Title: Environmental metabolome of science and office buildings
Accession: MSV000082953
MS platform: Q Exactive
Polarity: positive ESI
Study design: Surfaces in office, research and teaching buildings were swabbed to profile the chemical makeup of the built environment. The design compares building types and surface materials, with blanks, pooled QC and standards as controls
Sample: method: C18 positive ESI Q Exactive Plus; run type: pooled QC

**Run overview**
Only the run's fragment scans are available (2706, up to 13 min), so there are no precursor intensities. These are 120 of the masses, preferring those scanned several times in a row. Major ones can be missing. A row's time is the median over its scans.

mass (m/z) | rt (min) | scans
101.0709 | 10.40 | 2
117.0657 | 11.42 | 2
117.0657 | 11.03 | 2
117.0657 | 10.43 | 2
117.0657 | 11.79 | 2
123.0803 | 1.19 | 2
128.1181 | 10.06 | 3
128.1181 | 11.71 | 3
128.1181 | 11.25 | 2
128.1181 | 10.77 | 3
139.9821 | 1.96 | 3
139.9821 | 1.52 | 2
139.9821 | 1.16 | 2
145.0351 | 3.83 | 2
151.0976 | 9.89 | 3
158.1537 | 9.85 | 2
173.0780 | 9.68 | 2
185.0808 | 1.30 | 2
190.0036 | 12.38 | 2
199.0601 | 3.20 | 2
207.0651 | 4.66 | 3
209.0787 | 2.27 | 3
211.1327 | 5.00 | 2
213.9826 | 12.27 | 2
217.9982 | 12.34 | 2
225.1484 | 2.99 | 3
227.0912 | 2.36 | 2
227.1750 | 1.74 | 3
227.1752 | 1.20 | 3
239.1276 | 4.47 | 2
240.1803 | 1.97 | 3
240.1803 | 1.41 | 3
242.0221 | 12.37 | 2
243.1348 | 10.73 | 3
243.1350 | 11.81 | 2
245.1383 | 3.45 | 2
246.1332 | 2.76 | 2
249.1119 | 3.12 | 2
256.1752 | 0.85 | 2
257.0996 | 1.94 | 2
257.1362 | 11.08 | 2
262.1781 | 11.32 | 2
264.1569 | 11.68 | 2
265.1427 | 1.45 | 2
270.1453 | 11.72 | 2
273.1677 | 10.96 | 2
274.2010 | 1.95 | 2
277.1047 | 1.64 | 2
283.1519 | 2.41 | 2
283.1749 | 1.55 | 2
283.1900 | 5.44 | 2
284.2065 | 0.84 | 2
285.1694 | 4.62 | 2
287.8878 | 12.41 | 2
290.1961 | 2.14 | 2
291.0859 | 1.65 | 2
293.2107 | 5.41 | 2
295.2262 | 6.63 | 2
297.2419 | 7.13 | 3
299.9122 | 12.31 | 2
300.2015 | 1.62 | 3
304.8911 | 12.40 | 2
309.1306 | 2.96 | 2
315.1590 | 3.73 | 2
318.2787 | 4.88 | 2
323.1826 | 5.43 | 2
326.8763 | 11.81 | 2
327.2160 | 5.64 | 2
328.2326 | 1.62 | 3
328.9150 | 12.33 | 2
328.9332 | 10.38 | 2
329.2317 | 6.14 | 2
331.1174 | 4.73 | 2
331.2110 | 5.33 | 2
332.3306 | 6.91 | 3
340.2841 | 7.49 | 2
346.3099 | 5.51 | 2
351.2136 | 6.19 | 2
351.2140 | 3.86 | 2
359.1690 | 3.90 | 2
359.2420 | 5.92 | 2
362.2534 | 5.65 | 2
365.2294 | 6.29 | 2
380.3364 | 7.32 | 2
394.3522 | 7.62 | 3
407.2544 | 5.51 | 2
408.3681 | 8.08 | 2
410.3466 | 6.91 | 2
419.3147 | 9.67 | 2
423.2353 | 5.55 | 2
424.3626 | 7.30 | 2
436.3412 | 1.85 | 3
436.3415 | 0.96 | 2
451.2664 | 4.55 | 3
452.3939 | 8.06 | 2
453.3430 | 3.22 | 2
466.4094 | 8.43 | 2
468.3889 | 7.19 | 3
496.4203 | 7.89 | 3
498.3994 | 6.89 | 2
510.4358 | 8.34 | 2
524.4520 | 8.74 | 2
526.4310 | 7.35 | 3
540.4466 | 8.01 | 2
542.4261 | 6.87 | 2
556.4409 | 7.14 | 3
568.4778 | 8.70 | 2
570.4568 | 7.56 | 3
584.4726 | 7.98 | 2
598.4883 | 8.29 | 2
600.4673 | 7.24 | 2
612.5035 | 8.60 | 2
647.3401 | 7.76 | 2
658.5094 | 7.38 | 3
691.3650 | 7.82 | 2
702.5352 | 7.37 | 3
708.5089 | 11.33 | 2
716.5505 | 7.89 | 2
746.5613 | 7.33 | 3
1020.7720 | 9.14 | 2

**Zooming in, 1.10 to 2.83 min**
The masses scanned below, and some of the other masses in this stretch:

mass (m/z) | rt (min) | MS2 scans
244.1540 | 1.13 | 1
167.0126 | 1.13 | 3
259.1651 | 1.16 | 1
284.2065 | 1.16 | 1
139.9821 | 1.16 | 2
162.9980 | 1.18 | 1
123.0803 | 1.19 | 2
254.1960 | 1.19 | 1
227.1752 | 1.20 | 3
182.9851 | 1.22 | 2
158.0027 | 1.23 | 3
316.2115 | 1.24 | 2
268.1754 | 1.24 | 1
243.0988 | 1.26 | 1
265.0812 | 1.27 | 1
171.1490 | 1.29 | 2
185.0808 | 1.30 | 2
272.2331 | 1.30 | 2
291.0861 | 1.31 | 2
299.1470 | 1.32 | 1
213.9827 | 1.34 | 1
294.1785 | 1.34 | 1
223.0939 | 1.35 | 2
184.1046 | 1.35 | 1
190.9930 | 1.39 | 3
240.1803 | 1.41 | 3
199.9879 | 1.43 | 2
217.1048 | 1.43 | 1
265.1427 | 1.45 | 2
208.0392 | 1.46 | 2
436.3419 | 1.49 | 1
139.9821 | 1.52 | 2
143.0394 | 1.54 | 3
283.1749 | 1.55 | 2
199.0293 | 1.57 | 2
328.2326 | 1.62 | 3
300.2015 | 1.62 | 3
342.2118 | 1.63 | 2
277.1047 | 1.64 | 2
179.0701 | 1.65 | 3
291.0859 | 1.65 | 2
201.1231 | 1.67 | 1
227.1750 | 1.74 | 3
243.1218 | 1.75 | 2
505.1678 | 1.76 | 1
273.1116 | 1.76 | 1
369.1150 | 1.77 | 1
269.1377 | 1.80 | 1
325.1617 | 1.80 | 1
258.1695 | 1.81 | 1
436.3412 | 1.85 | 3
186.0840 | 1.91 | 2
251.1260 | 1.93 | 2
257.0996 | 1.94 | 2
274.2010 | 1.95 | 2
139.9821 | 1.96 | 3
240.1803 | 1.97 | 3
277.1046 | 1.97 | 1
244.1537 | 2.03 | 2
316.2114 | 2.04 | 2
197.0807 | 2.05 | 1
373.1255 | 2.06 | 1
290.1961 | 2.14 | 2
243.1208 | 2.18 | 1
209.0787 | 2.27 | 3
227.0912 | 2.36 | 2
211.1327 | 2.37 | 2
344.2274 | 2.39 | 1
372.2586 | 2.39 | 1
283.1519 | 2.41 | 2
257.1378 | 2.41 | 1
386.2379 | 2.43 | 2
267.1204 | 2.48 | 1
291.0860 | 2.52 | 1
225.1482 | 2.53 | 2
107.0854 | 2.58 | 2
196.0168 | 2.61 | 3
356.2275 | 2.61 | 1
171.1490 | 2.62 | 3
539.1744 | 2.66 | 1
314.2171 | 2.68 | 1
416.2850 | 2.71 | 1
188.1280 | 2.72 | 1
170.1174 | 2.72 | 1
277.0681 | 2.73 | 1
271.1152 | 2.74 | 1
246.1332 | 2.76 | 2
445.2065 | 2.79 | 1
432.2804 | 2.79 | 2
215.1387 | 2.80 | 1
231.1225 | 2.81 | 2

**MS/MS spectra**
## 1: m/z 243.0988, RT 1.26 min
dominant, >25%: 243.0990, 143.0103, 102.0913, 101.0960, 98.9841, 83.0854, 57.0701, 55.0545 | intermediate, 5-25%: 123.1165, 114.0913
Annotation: Tentatively 2-butoxyethyl 2-hydroxyethyl hydrogen phosphate, CCCCOCCOP(=O)(O)OCCO (C8H19O6P, [M+H]+). (p = 0.69). Likely class: Organic phosphoric acids and derivatives.
Structure candidates for C8H19O6P [M+H]+, most likely first: 2-butoxyethyl 2-hydroxyethyl hydrogen phosphate, CCCCOCCOP(=O)(O)OCCO, p=69% | 2-(2-butoxyethoxy)ethyl dihydrogen phosphate, CCCCOCCOCCOP(=O)(O)O, p=5% | not listed, p=26%

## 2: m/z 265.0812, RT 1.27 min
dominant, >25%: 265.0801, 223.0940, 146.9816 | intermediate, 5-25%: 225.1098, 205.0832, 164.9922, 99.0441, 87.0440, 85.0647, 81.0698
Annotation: Appears at about the same time as scan 1, and together they fit one molecule, C8H19O6P, as [M+H]+ there and [M+Na]+ here. That would make the ion C8H19NaO6P+.
Structure candidates for C8H19O6P [M+Na]+, most likely first: 2-butoxyethyl 2-hydroxyethyl hydrogen phosphate, CCCCOCCOP(=O)(O)OCCO, p=13% | not listed, p=87%

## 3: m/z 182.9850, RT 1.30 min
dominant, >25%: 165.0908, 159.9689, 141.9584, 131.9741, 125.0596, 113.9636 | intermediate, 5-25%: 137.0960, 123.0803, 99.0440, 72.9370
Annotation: Probably not a sample metabolite as such: iron adduct ion, FeC5H7N2O2+. (p = 0.93)

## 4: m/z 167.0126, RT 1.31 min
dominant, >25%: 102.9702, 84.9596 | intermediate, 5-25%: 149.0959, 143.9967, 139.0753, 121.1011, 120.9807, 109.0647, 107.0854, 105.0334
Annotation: Reads as inorganic or metal-containing ion. (p = 0.80)

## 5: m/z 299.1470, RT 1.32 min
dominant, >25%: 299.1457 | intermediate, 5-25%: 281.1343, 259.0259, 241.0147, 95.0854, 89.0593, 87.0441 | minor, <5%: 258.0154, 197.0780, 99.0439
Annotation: Fragments with one fitting formula: 99.0439 C5H7O2+, 95.0854 C7H11+, 89.0593 C4H9O2+, 87.0441 C4H7O2+. Commonly read as 89.0593 (polyethylene glycol unit), though other structures fit. No formula scored well. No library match.

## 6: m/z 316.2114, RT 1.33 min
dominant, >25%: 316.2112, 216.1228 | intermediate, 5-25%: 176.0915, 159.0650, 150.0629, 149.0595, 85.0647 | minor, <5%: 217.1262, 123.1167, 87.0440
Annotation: Tentatively COC(=O)CCC(=O)OCCN1C(C)(C)CC(O)CC1(C)C (C16H29NO5, [M+H]+). (p = 0.64).
Structure candidates for C16H29NO5 [M+H]+, most likely first: COC(=O)CCC(=O)OCCN1C(C)(C)CC(O)CC1(C)C, p=64% | C=C(CC(=O)OC)OOCCN1C(C)(C)CC(O)CC1(C)C, p=6% | COC(=O)CCC(=O)OCCN1C(C)(C)CCC(O)C1(C)C, p=3% | not listed, p=27%

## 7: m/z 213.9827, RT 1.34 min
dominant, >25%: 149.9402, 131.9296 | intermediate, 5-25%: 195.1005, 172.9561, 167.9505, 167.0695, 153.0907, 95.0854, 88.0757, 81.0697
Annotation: No formula scored well. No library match.

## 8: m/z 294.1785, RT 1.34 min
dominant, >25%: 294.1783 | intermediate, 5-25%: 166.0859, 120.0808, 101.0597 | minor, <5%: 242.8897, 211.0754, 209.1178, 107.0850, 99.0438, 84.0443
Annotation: Fragments with one fitting formula: 107.0850 C8H11+, 101.0597 C5H9O2+, 99.0438 C5H7O2+, 84.0443 C4H6NO+. Commonly read as 84.0443 (glutamate or glutamine fragment), though other structures fit. No formula scored well. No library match.

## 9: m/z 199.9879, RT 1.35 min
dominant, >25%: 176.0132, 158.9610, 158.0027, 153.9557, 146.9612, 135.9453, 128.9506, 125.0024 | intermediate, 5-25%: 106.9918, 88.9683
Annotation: Probably not a sample metabolite as such: iron adduct ion, FeC5H8N2O3+. (p = 0.95)

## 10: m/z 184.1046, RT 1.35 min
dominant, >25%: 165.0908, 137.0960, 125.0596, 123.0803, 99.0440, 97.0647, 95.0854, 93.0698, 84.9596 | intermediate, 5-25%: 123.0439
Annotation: Likely formula C10H14O3 ([M+H]+, ion C10H15O3+). The selected precursor is its M+1 isotope peak. (p = 0.72)

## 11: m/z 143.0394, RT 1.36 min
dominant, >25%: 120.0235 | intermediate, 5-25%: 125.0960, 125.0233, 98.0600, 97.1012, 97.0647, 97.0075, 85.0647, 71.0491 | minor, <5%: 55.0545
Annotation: Fragments with one fitting formula: 98.0600 C5H8NO+, 97.0647 C6H9O+, 71.0491 C4H7O+. No formula scored well. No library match.

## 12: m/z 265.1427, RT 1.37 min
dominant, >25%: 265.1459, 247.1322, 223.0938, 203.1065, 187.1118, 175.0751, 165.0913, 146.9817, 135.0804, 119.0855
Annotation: Mass differences fit H2O to 247.1322, C6H10O4 to 119.0855. Fragments with one fitting formula: 165.0913 C10H13O2+, 135.0804 C9H11O+, 119.0855 C9H11+. No formula scored well. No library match.

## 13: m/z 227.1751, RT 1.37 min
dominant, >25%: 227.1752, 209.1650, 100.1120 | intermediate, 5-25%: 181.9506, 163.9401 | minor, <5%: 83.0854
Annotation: Mass differences fit H2O to 209.1650. Tentatively 1,8-diazacyclotetradecane-2,7-dione, O=C1CCCCC(=O)NCCCCCCN1 (C12H22N2O2, [M+H]+). (p = 0.61).
Structure candidates for C12H22N2O2 [M+H]+, most likely first: 1,8-diazacyclotetradecane-2,7-dione, O=C1CCCCC(=O)NCCCCCCN1, p=61% | not listed, p=39%

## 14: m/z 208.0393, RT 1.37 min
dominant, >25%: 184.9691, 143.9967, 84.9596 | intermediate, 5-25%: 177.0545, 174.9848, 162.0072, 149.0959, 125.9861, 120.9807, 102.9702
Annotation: No formula scored well. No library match.

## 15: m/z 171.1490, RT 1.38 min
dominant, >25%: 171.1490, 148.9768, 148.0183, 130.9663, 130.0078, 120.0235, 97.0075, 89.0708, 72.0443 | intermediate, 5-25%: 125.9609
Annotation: Ion formula C9H19N2O+; adduct and structure open. A better scan would help confirm this. Much of the strong signal is not assigned to this ion.

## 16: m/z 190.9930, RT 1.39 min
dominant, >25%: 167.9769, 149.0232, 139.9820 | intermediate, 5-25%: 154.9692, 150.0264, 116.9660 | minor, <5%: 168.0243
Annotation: Reads as inorganic or metal-containing ion. (p = 0.80)

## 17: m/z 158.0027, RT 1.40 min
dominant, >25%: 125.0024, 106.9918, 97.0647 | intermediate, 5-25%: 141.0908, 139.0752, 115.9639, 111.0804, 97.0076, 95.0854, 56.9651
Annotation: No formula scored well. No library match.

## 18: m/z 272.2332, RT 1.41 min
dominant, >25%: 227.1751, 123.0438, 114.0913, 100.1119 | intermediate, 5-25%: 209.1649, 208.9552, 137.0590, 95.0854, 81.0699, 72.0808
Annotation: Mass differences fit C2H7N to 227.1751. Ion formula probably C14H30N3O2+. A better scan would help confirm this. (p = 0.69)

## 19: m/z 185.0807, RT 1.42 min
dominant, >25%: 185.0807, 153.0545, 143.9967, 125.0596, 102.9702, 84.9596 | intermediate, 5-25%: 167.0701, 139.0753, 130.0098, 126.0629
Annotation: Mass differences fit H2O to 167.0701, CH4O to 153.0545, CH2O2 to 139.0753, C2H4O2 to 125.0596. Likely formula C9H12O4 ([M+H]+, ion C9H13O4+). Much of the strong signal is not assigned to this ion.

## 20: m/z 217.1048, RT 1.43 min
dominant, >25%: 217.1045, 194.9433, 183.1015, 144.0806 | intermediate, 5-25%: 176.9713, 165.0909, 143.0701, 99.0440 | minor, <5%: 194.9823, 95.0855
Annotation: Fragments with one fitting formula: 143.0701 C7H11O3+. No formula scored well. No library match.

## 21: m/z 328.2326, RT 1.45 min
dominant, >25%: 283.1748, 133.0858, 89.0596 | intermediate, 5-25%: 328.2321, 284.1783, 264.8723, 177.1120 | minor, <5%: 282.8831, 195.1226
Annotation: Mass differences fit C2H7N to 283.1748. Tentatively CCOCCOCCOCCOCCOCCOCCO (C14H30O7, [M+NH4]+). (p = 0.62). Likely class: Organooxygen compounds.
Structure candidates for C14H30O7 [M+NH4]+, most likely first: CCOCCOCCOCCOCCOCCOCCO, p=62% | not listed, p=38%

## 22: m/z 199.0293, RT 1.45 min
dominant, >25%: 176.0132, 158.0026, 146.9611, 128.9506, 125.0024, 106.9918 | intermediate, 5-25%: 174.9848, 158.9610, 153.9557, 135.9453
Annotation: No formula scored well. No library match.

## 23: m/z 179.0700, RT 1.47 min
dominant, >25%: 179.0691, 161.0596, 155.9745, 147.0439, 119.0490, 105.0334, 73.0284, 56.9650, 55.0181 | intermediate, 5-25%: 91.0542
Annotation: Mass differences fit H2O to 161.0596, CH4O to 147.0439, C2H4O2 to 119.0490. Likely formula C10H10O3 ([M+H]+, ion C10H11O3+). (p = 0.81)

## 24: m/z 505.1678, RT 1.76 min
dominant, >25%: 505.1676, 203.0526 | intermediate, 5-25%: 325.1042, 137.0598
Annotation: Mass differences fit C6H12O6 to 325.1042. [M+Na]+ of C23H30O11; a weak lead is Hovetrichoside A, COc1cc(C(CO)C(OC2OC(CO)C(O)C(O)C2O)c2ccc(O)c(OC)c2)ccc1O or something close to it. (p = 0.60) Likely class: Stilbenes.

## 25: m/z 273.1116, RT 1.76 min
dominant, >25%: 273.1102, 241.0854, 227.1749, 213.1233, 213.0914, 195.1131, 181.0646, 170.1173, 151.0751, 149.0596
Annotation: Mass differences fit CH4O to 241.0854, C2H4O2 to 213.0914. Likely formula C16H16O4 ([M+H]+, ion C16H17O4+). (p = 0.98).
Structure candidates for C16H16O4 [M+H]+, most likely first: 3,3'-dimethoxystilbene-4,4'-diol, COc1cc(C=Cc2ccc(O)c(OC)c2)ccc1O, p=13% | not listed, p=87%

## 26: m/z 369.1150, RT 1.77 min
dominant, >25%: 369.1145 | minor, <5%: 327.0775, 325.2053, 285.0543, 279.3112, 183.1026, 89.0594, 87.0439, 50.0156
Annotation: Ion formula probably C15H22NaO9+. A better scan would help confirm this.

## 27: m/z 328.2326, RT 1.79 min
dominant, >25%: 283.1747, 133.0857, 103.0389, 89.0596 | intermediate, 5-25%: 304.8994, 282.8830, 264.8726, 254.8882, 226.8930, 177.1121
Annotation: Mass differences fit C2H7N to 283.1747. Tentatively CCOCCOCCOCCOCCOCCOCCO (C14H30O7, [M+NH4]+). (p = 0.58). Likely class: Organooxygen compounds.
Structure candidates for C14H30O7 [M+NH4]+, most likely first: CCOCCOCCOCCOCCOCCOCCO, p=58% | not listed, p=42%

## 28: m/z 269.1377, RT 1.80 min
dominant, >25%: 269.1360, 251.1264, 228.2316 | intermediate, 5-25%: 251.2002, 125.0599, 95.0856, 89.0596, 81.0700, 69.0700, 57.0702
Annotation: Mass differences fit H2O to 251.1264. Fragments with one fitting formula: 125.0599 C7H9O2+, 95.0856 C7H11+, 89.0596 C4H9O2+, 81.0700 C6H9+, 57.0702 C4H9+. Commonly read as 89.0596 (polyethylene glycol unit), though other structures fit. No formula scored well. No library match.

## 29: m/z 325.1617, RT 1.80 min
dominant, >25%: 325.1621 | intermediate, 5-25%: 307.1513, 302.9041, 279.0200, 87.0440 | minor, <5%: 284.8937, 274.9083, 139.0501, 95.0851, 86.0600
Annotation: Mass differences fit H2O to 307.1513. Ion formula C15H26NaO6+; adduct and structure open. A better scan would help confirm this.

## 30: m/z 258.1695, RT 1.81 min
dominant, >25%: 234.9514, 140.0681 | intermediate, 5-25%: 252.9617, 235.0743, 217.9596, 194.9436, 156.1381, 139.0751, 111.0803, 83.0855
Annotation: Ion formula probably C13H24NO4+. Much of the strong signal is not assigned to this ion.

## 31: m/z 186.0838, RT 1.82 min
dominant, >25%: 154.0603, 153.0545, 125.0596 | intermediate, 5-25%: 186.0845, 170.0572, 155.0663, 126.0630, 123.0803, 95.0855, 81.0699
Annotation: Likely formula C9H12O4 ([M+H]+, ion C9H13O4+). The selected precursor is its M+1 isotope peak. (p = 0.91)

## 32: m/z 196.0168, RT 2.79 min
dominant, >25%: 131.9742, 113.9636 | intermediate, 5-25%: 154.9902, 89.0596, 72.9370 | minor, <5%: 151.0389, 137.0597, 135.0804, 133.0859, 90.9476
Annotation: Probably not a sample metabolite as such: iron adduct ion, FeC6H10N3O+. (p = 0.73)

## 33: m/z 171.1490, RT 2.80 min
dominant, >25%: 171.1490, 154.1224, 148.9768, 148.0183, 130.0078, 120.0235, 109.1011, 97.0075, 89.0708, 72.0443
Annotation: Mass differences fit NH3 to 154.1224. Ion formula C9H19N2O+; adduct and structure open. A better scan would help confirm this.

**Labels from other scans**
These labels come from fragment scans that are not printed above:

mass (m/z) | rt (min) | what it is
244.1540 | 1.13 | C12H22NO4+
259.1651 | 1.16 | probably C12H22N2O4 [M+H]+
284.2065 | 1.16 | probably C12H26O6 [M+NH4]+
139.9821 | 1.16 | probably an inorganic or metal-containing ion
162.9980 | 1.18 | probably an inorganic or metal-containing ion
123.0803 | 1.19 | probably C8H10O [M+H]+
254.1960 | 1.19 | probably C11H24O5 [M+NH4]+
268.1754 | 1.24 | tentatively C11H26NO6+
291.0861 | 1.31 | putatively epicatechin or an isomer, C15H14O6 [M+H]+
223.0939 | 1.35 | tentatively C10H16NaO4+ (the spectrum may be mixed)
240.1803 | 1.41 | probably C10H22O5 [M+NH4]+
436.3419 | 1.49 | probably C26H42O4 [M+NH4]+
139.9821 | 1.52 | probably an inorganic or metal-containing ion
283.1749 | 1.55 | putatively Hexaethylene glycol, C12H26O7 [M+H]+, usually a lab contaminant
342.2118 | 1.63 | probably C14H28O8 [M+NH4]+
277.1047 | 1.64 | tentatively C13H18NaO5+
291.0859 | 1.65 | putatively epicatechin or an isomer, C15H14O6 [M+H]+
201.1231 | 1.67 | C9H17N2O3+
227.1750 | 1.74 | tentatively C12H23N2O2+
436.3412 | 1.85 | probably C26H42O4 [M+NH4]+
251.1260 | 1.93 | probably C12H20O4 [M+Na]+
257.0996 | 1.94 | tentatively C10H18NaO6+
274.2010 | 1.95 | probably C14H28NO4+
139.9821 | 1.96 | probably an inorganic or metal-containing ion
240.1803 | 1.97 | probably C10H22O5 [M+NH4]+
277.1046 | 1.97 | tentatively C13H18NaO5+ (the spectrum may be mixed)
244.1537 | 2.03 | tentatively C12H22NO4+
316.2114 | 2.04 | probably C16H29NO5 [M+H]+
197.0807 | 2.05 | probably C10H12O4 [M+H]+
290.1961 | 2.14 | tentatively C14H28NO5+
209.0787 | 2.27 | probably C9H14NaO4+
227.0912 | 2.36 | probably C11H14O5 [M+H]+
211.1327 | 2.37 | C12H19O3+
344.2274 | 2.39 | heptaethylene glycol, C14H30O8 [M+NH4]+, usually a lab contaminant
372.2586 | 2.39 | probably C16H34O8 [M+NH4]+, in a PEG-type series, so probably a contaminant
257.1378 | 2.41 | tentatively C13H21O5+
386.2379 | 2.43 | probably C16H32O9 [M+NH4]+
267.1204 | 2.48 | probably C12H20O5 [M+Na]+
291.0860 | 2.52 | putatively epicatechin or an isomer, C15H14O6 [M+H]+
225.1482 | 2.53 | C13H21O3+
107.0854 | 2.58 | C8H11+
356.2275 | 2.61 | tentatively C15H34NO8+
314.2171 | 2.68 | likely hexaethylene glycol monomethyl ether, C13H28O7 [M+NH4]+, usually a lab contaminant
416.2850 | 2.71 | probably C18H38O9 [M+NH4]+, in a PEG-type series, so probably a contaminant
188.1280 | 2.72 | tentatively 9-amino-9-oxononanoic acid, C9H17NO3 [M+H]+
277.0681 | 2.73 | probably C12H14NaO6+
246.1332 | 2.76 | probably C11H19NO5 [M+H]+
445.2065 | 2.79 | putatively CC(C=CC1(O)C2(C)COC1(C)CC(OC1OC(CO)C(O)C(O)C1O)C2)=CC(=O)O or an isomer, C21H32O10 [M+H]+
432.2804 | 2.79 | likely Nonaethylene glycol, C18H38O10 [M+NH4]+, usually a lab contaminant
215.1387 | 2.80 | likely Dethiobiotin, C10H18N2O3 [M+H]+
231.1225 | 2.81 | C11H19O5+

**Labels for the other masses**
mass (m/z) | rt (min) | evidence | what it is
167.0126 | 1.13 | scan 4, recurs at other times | probably an inorganic or metal-containing ion (perhaps background, or a peak's tail)
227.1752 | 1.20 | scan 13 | tentatively 1,8-diazacyclotetradecane-2,7-dione, C12H22N2O2 [M+H]+, usually a lab contaminant
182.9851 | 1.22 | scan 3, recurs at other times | probably an iron adduct ion (perhaps background, or a peak's tail)
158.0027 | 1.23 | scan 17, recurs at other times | unlabelled (perhaps background, or a peak's tail)
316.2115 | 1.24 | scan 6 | tentatively COC(=O)CCC(=O)OCCN1C(C)(C)CC(O)CC1(C)C, C16H29NO5 [M+H]+, usually a lab contaminant
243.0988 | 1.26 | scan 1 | tentatively 2-butoxyethyl 2-hydroxyethyl hydrogen phosphate, C8H19O6P [M+H]+, usually a lab contaminant
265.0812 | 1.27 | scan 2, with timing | probably [M+Na]+ of the molecule that gives 243.0988 (C8H19O6P), usually a lab contaminant
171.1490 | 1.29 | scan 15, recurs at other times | probably C9H19N2O+ (the spectrum may be mixed) (perhaps background, or a peak's tail)
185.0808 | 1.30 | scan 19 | probably C9H12O4 [M+H]+ (the spectrum may be mixed)
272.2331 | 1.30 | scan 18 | tentatively C14H30N3O2+
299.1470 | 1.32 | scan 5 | unlabelled
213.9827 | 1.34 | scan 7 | unlabelled
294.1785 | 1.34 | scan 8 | unlabelled
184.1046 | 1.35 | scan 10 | perhaps an isotope peak of C10H15O3+
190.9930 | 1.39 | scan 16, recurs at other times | probably an inorganic or metal-containing ion (perhaps background, or a peak's tail)
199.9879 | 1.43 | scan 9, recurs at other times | probably an iron adduct ion (perhaps background, or a peak's tail)
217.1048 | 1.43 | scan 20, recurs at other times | unlabelled (perhaps background, or a peak's tail)
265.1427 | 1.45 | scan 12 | unlabelled
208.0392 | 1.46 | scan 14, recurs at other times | unlabelled (perhaps background, or a peak's tail)
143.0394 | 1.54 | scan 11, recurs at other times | unlabelled (perhaps background, or a peak's tail)
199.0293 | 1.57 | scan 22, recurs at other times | unlabelled (perhaps background, or a peak's tail)
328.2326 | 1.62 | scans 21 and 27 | tentatively CCOCCOCCOCCOCCOCCOCCO, C14H30O7 [M+NH4]+, usually a lab contaminant
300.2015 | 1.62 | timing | probably [M+NH4]+ of the molecule that gives 283.1749 (putatively Hexaethylene glycol), usually a lab contaminant
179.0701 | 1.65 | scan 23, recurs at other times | probably C10H10O3 [M+H]+ (perhaps background, or a peak's tail)
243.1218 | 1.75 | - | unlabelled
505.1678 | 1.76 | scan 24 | tentatively Hovetrichoside A or an isomer, C23H30O11 [M+Na]+
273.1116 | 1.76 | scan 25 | probably C16H16O4 [M+H]+
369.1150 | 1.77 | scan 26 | tentatively C15H22NaO9+
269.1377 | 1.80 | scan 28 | unlabelled
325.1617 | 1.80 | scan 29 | probably C15H26NaO6+
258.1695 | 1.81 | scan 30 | tentatively C13H24NO4+ (the spectrum may be mixed)
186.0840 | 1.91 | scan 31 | perhaps an isotope peak of C9H13O4+
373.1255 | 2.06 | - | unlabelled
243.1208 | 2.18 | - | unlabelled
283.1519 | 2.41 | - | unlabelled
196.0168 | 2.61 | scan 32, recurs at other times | probably an iron adduct ion (perhaps background, or a peak's tail)
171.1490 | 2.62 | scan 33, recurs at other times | probably C9H19N2O+ (perhaps background, or a peak's tail)
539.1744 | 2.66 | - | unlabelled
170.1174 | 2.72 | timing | probably [M+H-H2O]+ of the molecule that gives 188.1280 (tentatively 9-amino-9-oxononanoic acid)
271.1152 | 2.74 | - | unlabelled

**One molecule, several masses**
- At 1.26 min, 2 masses probably come from one molecule, tentatively 2-butoxyethyl 2-hydroxyethyl hydrogen phosphate (C8H19O6P), usually a lab contaminant: 243.0988 [M+H]+ and 265.0812 [M+Na]+.
- At 1.55 min, 2 masses probably come from one molecule, putatively Hexaethylene glycol (C12H26O7), usually a lab contaminant: 283.1749 [M+H]+ and 300.2015 [M+NH4]+.
- At 2.72 min, 2 masses probably come from one molecule, tentatively 9-amino-9-oxononanoic acid (C9H17NO3): 188.1280 [M+H]+ and 170.1174 [M+H-H2O]+.